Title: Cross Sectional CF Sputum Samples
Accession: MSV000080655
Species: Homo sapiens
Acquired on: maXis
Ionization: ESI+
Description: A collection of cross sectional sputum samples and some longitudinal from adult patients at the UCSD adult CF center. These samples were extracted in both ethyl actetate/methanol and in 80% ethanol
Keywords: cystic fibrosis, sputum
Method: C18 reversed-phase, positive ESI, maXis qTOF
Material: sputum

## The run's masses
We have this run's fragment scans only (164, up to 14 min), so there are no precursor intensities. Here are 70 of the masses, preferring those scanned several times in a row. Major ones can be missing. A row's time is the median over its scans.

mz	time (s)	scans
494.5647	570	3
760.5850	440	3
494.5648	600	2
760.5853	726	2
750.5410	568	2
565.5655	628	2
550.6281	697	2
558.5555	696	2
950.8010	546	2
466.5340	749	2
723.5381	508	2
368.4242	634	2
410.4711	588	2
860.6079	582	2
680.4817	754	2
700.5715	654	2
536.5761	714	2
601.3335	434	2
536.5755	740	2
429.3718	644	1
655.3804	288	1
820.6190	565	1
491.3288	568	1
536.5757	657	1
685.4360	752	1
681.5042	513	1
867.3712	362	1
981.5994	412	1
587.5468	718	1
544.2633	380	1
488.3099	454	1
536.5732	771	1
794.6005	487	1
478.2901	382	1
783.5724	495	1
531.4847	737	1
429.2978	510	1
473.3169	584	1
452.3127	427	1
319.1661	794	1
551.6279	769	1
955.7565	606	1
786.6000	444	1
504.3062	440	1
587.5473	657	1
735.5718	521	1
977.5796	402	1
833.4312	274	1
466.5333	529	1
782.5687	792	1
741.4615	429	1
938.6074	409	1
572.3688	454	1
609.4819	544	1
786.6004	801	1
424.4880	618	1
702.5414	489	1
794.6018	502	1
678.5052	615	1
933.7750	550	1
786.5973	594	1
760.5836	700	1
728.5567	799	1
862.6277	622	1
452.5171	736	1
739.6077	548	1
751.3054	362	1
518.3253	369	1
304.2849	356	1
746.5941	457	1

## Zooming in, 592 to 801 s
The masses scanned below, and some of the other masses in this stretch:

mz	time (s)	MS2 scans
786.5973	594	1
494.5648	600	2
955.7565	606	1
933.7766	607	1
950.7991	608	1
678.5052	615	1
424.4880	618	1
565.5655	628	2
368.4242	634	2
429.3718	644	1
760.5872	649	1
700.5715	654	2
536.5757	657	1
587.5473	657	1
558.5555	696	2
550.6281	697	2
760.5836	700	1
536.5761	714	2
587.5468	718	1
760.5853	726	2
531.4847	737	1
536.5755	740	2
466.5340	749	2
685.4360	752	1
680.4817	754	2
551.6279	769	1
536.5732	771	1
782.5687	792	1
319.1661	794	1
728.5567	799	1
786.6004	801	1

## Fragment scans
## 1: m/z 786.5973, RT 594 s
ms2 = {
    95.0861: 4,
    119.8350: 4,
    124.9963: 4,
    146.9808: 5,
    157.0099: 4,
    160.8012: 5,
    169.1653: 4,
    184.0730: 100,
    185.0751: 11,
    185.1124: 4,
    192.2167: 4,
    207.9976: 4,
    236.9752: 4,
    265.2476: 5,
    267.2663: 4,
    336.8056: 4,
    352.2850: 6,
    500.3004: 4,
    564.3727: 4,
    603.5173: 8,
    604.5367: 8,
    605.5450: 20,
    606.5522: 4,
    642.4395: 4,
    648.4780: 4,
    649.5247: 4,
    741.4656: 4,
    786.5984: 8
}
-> The ion is C44H85NO8P+. Class: Glycerophospholipids.
Annotated peaks: 352.2850: C21H38NO3+; 786.5984: C44H85NO8P+ precursor

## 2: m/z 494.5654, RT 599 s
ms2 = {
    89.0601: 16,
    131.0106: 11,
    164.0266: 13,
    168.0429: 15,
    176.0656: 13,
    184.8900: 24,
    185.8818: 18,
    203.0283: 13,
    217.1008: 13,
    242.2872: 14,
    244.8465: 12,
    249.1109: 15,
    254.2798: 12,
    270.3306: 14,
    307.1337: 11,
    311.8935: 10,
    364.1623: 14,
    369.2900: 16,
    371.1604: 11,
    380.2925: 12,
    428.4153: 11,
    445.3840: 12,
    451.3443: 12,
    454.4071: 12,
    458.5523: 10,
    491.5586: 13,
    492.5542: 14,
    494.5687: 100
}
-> Best ion formula, uncertain: C34H72N+. Much of the strong signal is not assigned to this ion.

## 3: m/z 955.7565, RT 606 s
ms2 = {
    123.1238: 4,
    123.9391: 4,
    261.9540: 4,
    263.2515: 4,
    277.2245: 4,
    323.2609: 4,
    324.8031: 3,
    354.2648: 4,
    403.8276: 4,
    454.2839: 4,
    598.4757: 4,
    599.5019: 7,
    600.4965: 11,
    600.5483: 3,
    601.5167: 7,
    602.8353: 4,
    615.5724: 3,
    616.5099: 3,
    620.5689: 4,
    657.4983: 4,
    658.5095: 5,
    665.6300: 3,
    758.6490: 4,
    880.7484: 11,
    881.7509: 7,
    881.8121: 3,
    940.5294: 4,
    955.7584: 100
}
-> Best ion formula, uncertain: C57H104NaO9+. Another ion of the same compound would help confirm this.

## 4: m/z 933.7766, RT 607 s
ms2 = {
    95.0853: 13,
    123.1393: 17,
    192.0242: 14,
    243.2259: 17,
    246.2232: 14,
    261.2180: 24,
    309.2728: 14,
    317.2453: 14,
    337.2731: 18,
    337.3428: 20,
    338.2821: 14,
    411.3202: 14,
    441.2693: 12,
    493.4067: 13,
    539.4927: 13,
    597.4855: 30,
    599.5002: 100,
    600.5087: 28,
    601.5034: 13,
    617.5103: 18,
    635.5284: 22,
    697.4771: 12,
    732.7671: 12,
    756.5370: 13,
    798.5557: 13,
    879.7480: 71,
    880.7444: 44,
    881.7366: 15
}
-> Best ion formula, uncertain: C57H105O9+.
Annotated peaks: 95.0853: C7H11+; 317.2453: C21H33O2+; 337.2731: C21H37O3+; 599.5002: C39H67O4+; 600.5087: C39H68O4+•; 617.5103: C39H69O5+; 635.5284: C39H71O6+; 879.7480: C57H99O6+

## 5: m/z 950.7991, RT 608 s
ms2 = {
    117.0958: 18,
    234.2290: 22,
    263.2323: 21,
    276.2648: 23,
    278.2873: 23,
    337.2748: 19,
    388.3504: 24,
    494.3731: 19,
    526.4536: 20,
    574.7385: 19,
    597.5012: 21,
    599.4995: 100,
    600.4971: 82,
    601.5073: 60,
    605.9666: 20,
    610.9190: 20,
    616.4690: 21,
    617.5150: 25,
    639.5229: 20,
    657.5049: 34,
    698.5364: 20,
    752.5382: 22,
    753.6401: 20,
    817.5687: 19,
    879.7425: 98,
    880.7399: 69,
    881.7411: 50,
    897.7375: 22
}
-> Best ion formula, uncertain: C57H108NO9+.

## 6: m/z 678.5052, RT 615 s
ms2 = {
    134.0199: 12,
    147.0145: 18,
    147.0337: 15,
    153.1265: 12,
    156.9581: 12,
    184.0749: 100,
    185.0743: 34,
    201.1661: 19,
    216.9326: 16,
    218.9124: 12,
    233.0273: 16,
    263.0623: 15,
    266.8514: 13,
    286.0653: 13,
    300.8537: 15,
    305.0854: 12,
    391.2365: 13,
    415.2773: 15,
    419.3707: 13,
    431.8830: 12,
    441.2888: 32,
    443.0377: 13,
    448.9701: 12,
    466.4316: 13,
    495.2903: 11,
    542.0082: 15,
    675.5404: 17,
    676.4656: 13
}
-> Level 3: PC 28:0 | C36H72NO8P | [M+H]+.
Annotated peaks: 153.1265: C10H17O+; 419.3707: C24H51O5+

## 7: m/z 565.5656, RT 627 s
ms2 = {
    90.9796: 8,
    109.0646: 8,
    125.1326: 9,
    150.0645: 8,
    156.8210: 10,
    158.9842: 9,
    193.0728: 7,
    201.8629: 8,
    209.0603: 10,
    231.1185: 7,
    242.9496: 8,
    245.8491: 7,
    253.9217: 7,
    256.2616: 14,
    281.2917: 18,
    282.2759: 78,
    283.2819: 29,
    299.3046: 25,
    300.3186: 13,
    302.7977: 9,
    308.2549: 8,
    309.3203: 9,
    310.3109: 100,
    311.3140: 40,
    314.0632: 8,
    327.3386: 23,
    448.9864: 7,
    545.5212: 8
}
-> Best ion formula, uncertain: C36H73N2O2+. Much of the strong signal is not assigned to this ion.

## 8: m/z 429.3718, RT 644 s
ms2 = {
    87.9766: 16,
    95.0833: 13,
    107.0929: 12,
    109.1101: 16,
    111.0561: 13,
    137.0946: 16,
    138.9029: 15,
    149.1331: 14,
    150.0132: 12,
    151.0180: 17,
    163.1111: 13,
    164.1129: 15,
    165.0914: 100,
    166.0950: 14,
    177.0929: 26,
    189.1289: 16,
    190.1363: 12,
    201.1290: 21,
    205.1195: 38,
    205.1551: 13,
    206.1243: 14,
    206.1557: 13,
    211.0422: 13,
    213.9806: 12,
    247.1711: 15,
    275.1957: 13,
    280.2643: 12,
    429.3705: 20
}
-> Best ion formula, uncertain: C29H49O2+. Much of the strong signal is not assigned to this ion.

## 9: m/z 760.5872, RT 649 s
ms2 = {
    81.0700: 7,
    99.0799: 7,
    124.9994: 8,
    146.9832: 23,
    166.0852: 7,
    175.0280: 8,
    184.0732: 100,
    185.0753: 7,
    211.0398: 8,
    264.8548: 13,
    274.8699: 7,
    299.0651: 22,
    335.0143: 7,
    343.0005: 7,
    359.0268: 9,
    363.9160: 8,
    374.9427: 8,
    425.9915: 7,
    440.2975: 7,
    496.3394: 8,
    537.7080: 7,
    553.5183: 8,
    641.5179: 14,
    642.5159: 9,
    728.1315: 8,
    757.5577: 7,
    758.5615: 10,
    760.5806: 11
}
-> Likely the lipid PC 34:1 (C42H82NO8P, [M+H]+).
Annotated peaks: 81.0700: C6H9+; 99.0799: C6H11O+; 124.9994: C2H6O4P+; 146.9832: C4H4O4P+; 166.0852: C9H12NO2+; 211.0398: C13H7O3+; 496.3394: C24H51NO7P+; 553.5183: C35H69O4+; 641.5179: C41H69O5+; 760.5806: C42H83NO8P+ precursor

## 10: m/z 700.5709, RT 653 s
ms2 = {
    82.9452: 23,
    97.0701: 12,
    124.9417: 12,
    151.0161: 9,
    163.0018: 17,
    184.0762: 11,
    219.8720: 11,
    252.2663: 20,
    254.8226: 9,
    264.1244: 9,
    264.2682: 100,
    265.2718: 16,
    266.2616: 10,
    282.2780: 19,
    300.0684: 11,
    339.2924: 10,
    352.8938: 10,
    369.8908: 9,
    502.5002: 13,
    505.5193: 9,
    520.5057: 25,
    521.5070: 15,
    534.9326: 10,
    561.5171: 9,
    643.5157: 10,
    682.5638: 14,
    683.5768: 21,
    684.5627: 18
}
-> hexosylceramide; HexCer 18:1;O2/16:0; C40H77NO8; [M+H]+.
Annotated peaks: 264.1244: C14H18NO4+; 264.2682: C18H34N+; 282.2780: C18H36NO+; 502.5002: C34H64NO+; 520.5057: C34H66NO2+; 521.5070: C38H65+; 643.5157: C37H71O8+; 682.5638: C40H76NO7+

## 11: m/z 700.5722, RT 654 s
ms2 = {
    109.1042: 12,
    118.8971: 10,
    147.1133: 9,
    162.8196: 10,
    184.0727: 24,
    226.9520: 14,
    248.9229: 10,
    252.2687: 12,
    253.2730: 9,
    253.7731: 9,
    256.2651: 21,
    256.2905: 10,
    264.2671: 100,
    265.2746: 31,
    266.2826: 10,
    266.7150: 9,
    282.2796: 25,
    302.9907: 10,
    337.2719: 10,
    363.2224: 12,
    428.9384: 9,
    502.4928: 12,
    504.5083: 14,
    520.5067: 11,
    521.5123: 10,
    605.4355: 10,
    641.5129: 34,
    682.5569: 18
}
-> The fragments point to hexosylceramide: HexCer 18:1;O2/16:0, C40H77NO8, [M+H]+. Double-bond positions are not determined.
Annotated peaks: 252.2687: C17H34N+; 256.2651: C16H34NO+; 264.2671: C18H34N+; 266.2826: C18H36N+; 282.2796: C18H36NO+; 337.2719: C21H37O3+; 520.5067: C34H66NO2+; 682.5569: C40H76NO7+

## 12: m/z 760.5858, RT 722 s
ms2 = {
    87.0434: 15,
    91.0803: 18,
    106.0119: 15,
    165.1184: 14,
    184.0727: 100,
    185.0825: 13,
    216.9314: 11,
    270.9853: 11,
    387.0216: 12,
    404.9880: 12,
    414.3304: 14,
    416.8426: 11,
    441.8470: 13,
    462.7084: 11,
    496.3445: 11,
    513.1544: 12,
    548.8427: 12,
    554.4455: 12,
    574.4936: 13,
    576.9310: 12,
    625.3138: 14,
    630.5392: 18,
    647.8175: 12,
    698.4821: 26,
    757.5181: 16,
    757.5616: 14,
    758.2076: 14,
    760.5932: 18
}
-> PC 34:1, C42H82NO8P, [M+H]+; phosphatidylcholine by its class-specific fragments.
Annotated peaks: 87.0434: C4H7O2+; 185.0825: C12H11NO+•; 574.4936: C33H69NO4P+; 760.5932: C42H83NO8P+ precursor

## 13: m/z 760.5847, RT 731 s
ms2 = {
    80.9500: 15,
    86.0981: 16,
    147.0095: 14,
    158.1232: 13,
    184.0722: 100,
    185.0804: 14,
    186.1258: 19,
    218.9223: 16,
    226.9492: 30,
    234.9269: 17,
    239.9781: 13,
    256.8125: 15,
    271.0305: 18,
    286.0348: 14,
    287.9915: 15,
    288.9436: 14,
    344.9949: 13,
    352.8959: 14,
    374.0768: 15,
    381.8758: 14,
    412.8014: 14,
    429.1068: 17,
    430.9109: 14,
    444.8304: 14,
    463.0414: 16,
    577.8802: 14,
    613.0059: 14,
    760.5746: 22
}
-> Fragments are those of a phosphatidylcholine. Mass fits PC 34:1, C42H82NO8P, as [M+H]+. Only the total of carbons and double bonds is known.
Annotated peaks: 185.0804: C9H13O4+

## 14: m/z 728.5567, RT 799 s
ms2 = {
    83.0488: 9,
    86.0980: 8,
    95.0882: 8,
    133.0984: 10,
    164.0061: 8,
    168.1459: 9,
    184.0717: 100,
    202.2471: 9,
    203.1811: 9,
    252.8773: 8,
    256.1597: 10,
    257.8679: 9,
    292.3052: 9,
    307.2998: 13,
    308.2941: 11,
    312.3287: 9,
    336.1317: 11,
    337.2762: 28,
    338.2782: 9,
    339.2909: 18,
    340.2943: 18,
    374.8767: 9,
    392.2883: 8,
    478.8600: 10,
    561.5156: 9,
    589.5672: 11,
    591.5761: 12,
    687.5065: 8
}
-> Best ion formula, uncertain: C41H79NO7P+. Class: Glycerophospholipids.
Annotated peaks: 83.0488: C5H7O+; 307.2998: C21H39O+; 308.2941: C20H38NO+; 339.2909: C21H39O3+

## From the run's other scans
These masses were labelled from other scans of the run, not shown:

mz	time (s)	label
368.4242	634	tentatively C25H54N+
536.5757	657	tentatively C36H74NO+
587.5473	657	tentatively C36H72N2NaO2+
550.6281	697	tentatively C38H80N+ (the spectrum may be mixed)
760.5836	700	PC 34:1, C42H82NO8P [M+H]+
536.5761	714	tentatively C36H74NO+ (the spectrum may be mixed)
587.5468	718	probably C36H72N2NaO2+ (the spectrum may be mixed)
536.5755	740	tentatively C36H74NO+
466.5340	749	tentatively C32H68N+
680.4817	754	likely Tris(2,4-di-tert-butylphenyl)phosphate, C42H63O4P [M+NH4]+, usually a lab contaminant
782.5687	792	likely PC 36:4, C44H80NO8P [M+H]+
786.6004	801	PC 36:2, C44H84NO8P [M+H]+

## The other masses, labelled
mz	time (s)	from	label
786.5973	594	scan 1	C44H85NO8P+
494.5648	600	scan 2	tentatively C34H72N+ (the spectrum may be mixed)
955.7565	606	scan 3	tentatively C57H104NaO9+
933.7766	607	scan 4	tentatively C57H105O9+
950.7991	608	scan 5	tentatively C57H108NO9+
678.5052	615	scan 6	PC 28:0, C36H72NO8P [M+H]+
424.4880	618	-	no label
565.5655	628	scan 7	tentatively C36H73N2O2+ (the spectrum may be mixed)
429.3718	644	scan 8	tentatively C29H49O2+ (the spectrum may be mixed)
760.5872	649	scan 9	likely PC 34:1, C42H82NO8P [M+H]+
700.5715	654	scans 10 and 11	HexCer 18:1;O2/16:0, C40H77NO8 [M+H]+
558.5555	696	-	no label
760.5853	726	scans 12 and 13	PC 34:1, C42H82NO8P [M+H]+
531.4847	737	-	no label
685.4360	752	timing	probably [M+Na]+ of the molecule that gives 680.4817 (likely Tris(2,4-di-tert-butylphenyl)phosphate), usually a lab contaminant
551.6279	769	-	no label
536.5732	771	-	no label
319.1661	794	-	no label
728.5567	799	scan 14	tentatively C41H79NO7P+

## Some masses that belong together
- At 754 s, 2 masses probably come from one molecule, likely Tris(2,4-di-tert-butylphenyl)phosphate (C42H63O4P), usually a lab contaminant: 680.4817 [M+NH4]+ and 685.4360 [M+Na]+.